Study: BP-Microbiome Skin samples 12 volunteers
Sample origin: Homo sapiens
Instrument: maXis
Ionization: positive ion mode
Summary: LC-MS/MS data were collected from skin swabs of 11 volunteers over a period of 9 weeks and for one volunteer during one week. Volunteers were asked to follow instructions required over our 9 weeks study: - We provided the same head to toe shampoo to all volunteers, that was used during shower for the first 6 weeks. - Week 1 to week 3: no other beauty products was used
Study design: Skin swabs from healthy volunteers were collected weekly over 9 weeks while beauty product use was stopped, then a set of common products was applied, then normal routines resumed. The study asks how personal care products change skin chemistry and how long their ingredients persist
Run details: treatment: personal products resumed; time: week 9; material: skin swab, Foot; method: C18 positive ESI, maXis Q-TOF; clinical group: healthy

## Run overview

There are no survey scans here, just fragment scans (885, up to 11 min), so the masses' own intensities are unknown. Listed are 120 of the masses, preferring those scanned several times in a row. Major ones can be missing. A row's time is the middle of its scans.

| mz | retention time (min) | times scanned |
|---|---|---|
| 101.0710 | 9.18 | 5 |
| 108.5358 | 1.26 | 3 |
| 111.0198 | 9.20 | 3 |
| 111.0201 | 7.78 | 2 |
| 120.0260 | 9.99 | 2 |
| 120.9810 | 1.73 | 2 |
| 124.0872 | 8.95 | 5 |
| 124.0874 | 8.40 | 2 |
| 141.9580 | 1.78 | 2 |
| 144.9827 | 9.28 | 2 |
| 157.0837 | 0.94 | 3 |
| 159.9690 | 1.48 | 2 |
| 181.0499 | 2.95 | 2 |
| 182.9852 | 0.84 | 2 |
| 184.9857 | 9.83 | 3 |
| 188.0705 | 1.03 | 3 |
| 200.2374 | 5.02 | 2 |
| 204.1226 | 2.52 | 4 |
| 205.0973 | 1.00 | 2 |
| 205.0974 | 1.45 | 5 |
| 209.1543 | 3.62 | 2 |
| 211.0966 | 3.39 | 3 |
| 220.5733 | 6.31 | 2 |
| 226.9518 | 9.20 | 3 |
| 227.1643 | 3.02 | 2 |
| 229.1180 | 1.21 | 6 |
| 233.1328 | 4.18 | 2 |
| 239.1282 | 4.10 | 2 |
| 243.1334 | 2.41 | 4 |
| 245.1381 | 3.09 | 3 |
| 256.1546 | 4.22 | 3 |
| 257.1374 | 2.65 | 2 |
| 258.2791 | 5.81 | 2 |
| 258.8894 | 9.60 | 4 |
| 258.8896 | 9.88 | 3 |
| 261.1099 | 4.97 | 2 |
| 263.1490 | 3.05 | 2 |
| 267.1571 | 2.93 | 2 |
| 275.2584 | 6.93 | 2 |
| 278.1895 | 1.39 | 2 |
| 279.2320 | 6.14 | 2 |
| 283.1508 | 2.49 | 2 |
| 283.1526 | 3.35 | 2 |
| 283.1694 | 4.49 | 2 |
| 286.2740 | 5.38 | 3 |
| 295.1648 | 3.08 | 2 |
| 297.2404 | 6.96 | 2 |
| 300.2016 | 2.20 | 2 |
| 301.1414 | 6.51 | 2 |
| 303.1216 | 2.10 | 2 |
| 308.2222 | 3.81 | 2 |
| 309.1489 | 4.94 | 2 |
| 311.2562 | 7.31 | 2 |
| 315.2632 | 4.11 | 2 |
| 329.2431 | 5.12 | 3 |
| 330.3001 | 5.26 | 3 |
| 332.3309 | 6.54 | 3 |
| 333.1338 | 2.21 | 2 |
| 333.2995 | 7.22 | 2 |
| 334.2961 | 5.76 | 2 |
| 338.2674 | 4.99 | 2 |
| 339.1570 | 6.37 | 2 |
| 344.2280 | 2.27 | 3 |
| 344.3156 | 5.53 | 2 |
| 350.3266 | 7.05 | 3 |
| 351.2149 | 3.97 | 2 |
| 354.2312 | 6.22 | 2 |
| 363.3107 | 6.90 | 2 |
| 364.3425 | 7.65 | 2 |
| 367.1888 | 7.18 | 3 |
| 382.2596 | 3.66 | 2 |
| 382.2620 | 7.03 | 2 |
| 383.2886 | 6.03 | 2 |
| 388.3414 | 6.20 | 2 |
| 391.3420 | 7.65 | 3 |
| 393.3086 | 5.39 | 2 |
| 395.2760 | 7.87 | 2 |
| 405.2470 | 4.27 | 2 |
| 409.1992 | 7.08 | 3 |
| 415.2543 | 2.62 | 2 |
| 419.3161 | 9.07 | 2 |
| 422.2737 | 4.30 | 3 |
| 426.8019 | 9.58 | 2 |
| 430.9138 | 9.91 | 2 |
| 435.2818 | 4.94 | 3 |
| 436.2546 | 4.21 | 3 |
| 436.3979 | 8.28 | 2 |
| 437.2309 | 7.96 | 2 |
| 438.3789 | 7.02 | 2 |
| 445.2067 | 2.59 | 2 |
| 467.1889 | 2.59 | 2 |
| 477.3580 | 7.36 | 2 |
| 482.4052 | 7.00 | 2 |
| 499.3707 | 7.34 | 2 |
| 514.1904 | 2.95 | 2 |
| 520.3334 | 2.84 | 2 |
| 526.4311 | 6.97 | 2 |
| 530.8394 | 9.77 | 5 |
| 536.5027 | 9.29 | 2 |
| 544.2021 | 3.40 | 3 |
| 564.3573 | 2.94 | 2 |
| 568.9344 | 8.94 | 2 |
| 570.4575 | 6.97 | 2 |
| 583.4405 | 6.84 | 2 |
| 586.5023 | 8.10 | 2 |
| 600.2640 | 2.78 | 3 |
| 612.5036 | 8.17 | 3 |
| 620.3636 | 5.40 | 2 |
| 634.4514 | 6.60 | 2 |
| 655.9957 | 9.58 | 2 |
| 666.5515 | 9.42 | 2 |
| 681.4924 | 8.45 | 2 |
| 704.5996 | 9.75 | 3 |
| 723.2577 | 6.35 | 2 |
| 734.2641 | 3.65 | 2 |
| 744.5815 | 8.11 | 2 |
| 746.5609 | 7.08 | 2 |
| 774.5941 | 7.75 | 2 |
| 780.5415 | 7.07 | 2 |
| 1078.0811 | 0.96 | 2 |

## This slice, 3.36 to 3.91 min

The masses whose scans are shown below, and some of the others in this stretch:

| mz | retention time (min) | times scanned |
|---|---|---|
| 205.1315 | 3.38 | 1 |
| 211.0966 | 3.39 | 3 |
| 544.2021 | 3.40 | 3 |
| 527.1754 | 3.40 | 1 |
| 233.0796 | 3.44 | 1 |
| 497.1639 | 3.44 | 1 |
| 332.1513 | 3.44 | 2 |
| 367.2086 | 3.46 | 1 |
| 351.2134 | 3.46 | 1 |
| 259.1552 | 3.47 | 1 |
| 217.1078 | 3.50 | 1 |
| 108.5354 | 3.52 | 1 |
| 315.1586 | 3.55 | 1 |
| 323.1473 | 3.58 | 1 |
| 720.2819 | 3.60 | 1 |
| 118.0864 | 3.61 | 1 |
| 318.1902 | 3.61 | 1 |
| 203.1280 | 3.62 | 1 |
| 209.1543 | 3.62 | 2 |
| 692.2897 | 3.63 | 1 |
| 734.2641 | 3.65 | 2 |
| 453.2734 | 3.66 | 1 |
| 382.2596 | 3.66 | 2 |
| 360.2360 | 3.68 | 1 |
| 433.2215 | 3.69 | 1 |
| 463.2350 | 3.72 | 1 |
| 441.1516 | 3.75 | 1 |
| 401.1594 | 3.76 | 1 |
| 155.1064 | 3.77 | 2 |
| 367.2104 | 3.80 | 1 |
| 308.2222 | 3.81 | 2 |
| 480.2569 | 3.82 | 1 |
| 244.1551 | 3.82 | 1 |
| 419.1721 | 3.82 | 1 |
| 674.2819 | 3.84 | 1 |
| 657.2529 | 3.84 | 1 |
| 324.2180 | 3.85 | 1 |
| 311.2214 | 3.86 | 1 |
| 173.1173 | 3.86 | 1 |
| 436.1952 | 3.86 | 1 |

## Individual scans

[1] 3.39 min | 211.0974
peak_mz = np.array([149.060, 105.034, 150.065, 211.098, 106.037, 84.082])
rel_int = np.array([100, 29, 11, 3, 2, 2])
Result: [M+H]+ of C11H14O4, probably 2-(2-Hydroxyethoxy)ethyl benzoate, O=C(OCCOCCO)c1ccccc1. Estimated probability 0.74. Likely class: Benzene and substituted derivatives.
Ranked candidates for C11H14O4 [M+H]+: 2-(2-Hydroxyethoxy)ethyl benzoate, O=C(OCCOCCO)c1ccccc1 (0.74); not listed (0.26)
Peak formulas, by exact mass: 105.034 C7H5O+ benzoyl; 149.060 C9H9O2+ (*CCOC(=O)c1ccccc1); 211.098 C11H15O4+ precursor

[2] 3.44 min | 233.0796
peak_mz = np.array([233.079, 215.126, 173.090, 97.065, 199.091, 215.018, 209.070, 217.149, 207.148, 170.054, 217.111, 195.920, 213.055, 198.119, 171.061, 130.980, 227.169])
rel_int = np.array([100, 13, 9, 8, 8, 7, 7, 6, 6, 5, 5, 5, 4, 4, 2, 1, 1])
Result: Appears at about the same time as scan 1, and the two masses fit one molecule, C11H14O4, as [M+H]+ there and [M+Na]+ here. So this ion is probably C11H14NaO4+.

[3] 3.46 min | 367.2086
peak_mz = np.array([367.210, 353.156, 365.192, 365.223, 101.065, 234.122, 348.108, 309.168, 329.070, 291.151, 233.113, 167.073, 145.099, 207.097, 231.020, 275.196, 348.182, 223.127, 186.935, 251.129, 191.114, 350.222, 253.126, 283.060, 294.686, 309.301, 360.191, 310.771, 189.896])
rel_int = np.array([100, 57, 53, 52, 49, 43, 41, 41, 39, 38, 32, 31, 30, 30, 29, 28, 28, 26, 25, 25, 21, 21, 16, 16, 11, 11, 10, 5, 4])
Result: Tentative composition C16H27N6O4+. A better scan would help confirm this.

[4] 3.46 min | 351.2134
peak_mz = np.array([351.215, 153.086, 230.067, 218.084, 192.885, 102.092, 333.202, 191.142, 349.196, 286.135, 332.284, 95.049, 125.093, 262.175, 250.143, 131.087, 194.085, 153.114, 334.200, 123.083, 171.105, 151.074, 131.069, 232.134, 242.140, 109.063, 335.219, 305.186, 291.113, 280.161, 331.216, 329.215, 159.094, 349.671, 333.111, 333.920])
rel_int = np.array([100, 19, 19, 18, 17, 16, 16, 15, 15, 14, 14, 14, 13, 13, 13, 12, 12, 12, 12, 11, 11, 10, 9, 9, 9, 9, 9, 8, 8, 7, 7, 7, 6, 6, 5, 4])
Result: Tentative composition C20H31O5+. A better scan would help confirm this.

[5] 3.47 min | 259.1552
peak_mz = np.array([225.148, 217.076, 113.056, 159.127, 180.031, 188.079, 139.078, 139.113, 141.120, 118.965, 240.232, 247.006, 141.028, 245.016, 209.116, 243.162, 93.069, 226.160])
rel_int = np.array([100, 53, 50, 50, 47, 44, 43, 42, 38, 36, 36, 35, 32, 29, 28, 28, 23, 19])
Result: Fragments with one fitting formula: 139.113 C9H15O+. No confident formula. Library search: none.

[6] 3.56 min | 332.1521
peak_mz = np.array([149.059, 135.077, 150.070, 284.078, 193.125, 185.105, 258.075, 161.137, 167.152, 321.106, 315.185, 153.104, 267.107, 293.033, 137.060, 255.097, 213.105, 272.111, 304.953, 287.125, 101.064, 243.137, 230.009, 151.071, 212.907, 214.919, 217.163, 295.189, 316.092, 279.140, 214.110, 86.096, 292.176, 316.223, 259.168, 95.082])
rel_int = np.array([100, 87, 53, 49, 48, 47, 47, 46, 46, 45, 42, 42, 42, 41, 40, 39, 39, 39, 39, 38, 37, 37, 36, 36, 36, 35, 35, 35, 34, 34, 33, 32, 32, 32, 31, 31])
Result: Tentative composition C18H22NO5+. A better scan would help confirm this. Some main peaks are unassigned, so the spectrum may be mixed.

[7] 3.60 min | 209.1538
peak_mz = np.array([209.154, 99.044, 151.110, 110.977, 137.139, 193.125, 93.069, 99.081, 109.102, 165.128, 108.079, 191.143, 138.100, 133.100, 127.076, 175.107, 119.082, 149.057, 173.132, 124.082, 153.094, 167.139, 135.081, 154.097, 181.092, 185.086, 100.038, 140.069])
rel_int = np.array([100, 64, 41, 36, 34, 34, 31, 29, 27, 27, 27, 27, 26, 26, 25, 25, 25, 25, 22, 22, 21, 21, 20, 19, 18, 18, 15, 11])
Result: Ion formula C13H21O2+; adduct and structure open.

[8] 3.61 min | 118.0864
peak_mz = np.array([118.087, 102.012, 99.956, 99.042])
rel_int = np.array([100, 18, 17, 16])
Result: Tentative composition C5H12NO2+.

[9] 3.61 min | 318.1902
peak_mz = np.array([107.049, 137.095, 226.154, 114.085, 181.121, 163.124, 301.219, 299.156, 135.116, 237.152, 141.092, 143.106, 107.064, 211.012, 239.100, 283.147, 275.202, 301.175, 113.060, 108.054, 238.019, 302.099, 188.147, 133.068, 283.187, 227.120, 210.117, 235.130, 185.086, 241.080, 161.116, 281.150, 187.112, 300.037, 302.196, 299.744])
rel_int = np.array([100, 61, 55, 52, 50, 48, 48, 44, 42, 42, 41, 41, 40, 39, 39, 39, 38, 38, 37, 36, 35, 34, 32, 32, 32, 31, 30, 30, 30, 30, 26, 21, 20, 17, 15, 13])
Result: Fragments with one fitting formula: 141.092 C8H13O2+. Candidate ion formulas, none certain: C15H28NO6+ 0.33. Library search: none.

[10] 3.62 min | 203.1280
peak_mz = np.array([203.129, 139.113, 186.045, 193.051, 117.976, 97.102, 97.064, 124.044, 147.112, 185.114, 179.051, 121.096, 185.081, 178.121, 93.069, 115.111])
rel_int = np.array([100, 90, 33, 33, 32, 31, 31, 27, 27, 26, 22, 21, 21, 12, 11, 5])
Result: C10H19O4+; most likely C10H18O4 as [M+H]+. No structure assigned.

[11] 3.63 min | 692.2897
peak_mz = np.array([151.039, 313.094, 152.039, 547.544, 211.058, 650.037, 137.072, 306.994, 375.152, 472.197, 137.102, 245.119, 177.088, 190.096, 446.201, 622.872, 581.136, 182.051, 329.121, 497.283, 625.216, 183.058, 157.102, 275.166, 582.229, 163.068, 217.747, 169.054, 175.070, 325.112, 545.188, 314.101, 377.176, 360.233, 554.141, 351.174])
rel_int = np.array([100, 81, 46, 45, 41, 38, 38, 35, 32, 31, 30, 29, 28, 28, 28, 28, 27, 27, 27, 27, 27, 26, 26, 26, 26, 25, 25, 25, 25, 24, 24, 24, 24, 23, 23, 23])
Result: Tentative composition C34H46NO14+. A better scan would help confirm this. Estimated probability 0.73.
Peak formulas, by exact mass: 151.039 C8H7O3+; 157.102 C12H13+; 211.058 C10H11O5+; 275.166 C17H23O3+; 306.994 C9H7O12+; 314.101 C17H16NO5+; 325.112 C12H21O10+; 329.121 C15H21O8+; 351.174 C26H23O+; 360.233 C25H30NO+; 377.176 C24H25O4+; 446.201 C20H32NO10+; 472.197 C25H30NO8+; 545.188 C24H33O14+ loss of C10H13N; 582.229 C31H36NO10+

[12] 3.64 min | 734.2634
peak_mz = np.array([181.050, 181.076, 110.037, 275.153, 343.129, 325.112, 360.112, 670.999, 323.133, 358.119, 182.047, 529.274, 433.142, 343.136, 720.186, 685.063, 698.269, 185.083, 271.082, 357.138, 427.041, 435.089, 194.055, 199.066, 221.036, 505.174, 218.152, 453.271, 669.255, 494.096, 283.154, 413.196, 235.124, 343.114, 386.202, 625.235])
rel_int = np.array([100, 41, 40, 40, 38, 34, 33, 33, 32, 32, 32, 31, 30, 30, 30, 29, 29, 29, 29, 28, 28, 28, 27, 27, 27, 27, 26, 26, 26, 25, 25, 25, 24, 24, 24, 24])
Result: Tentative composition C35H44NO16+. A better scan would help confirm this. Estimated probability 0.77.
Peak formulas, by exact mass: 181.050 C9H9O4+; 271.082 C12H15O7+; 283.154 C15H23O5+; 323.133 C13H23O9+; 325.112 C12H21O10+; 343.129 C23H19O3+; 357.138 C13H25O11+; 360.112 C11H22NO12+; 386.202 C15H32NO10+; 413.196 C24H29O6+; 435.089 C20H19O11+; 494.096 C21H20NO13+

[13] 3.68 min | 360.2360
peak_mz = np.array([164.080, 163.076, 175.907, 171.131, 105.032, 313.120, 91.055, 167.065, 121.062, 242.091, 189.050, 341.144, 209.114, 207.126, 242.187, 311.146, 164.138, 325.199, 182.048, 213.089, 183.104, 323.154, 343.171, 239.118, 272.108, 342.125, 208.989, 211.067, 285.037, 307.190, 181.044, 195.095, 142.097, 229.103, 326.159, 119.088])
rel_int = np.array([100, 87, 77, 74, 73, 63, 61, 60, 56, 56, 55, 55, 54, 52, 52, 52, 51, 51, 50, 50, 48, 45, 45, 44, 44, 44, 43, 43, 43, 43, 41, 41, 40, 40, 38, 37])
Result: Tentative composition C18H34NO6+. This spectrum alone may not be enough to confirm it. Some main peaks are unassigned, so the spectrum may be mixed.

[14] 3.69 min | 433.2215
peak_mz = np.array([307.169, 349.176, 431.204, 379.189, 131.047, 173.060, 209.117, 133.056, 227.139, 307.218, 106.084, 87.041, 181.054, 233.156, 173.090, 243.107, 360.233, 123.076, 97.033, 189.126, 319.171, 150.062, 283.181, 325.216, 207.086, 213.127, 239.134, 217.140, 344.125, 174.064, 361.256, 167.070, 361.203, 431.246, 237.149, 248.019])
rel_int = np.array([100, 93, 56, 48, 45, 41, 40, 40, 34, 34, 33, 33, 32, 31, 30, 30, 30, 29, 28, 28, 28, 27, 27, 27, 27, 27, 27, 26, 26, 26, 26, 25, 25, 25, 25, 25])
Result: Tentative composition C24H33O7+. A better scan would help confirm this. Some main peaks are unassigned, so the spectrum may be mixed.

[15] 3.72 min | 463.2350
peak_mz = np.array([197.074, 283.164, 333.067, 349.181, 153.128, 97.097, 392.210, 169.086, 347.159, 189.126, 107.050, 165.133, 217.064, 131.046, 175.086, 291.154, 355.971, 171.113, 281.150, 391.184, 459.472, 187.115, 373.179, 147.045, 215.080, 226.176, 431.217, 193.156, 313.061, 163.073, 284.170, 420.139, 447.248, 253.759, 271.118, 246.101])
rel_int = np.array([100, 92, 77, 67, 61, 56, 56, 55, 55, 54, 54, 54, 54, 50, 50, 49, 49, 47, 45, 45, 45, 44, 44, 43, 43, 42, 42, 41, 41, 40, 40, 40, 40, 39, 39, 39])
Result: Tentative composition C25H35O8+. A better scan would help confirm this. Some main peaks are unassigned, so the spectrum may be mixed.

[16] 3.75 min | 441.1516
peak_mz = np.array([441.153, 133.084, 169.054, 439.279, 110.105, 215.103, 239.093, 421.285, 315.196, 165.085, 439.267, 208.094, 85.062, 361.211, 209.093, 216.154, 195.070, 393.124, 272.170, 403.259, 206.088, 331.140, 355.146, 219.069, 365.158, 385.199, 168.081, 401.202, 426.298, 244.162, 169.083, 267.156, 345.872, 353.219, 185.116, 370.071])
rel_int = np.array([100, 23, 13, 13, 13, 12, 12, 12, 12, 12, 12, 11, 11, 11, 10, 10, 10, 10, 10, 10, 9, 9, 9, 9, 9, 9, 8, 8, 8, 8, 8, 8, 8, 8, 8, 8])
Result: Tentative composition C22H26NaO8+. Another ion of the same compound would help confirm this.

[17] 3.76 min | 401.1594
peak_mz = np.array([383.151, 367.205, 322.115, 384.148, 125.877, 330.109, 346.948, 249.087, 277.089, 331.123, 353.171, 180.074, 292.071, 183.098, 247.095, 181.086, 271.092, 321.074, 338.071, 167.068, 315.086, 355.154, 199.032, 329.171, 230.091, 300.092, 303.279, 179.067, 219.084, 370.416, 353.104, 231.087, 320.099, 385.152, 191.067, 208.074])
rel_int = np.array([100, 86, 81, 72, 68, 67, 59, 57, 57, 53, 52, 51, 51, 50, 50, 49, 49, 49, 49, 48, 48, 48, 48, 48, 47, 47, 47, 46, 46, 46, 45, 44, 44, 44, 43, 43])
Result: Tentative composition C22H25O7+. A better scan would help confirm this. Some main peaks are unassigned, so the spectrum may be mixed.

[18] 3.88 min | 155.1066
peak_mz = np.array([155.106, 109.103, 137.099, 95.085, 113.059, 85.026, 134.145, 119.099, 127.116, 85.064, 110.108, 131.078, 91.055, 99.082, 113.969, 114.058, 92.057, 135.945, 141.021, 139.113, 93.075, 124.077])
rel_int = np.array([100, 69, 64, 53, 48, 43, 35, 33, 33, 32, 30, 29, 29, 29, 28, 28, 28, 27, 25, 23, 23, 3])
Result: Ion formula C9H15O2+; adduct and structure open.

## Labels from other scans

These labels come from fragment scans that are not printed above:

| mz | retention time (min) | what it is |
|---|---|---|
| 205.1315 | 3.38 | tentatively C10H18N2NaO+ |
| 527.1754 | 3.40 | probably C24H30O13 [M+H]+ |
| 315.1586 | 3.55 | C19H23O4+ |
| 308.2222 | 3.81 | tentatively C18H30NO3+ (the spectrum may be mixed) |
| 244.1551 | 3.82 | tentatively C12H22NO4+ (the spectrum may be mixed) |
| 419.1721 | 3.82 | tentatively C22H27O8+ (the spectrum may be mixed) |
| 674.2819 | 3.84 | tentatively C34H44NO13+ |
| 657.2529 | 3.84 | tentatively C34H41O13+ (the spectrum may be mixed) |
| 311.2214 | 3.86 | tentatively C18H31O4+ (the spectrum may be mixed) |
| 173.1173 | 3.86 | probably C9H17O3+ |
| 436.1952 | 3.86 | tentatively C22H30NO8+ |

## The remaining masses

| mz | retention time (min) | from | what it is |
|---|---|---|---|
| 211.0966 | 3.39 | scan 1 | likely 2-(2-Hydroxyethoxy)ethyl benzoate, C11H14O4 [M+H]+, usually a lab contaminant |
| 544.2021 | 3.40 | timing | probably [M+NH4]+ of the molecule that gives 527.1754 (C24H30O13) |
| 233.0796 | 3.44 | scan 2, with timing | probably [M+Na]+ of the molecule that gives 211.0966 (likely 2-(2-Hydroxyethoxy)ethyl benzoate), usually a lab contaminant |
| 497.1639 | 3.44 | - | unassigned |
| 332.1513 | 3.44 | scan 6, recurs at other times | tentatively C18H22NO5+ (the spectrum may be mixed) (perhaps background, or a peak's tail) |
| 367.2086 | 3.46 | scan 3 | tentatively C16H27N6O4+ |
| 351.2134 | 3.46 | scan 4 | tentatively C20H31O5+ |
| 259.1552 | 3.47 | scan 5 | unassigned |
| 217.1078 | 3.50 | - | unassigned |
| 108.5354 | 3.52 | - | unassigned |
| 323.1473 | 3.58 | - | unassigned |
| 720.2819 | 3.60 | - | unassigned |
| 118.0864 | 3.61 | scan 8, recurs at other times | tentatively C5H12NO2+ (perhaps background, or a peak's tail) |
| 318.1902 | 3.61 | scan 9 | unassigned |
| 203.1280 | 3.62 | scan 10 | probably C10H18O4 [M+H]+ |
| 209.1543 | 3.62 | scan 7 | probably C13H21O2+ |
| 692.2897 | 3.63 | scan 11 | tentatively C34H46NO14+ |
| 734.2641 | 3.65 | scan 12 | tentatively C35H44NO16+ |
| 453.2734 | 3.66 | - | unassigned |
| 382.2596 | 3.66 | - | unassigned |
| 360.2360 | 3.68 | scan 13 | tentatively C18H34NO6+ (the spectrum may be mixed) |
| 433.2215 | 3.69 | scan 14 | tentatively C24H33O7+ (the spectrum may be mixed) |
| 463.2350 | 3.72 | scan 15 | tentatively C25H35O8+ (the spectrum may be mixed) |
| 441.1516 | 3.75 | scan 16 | tentatively C22H26NaO8+ |
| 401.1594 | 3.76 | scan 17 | tentatively C22H25O7+ (the spectrum may be mixed) |
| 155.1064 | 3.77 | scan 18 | probably C9H15O2+ |
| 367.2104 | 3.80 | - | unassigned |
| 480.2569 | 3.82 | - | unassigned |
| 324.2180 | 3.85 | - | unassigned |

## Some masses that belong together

- At 3.39 min, 2 masses probably come from one molecule, likely 2-(2-Hydroxyethoxy)ethyl benzoate (C11H14O4), usually a lab contaminant: 211.0966 [M+H]+ and 233.0796 [M+Na]+.
- At 3.40 min, 2 masses probably come from one molecule, C24H30O13: 527.1754 [M+H]+ and 544.2021 [M+NH4]+.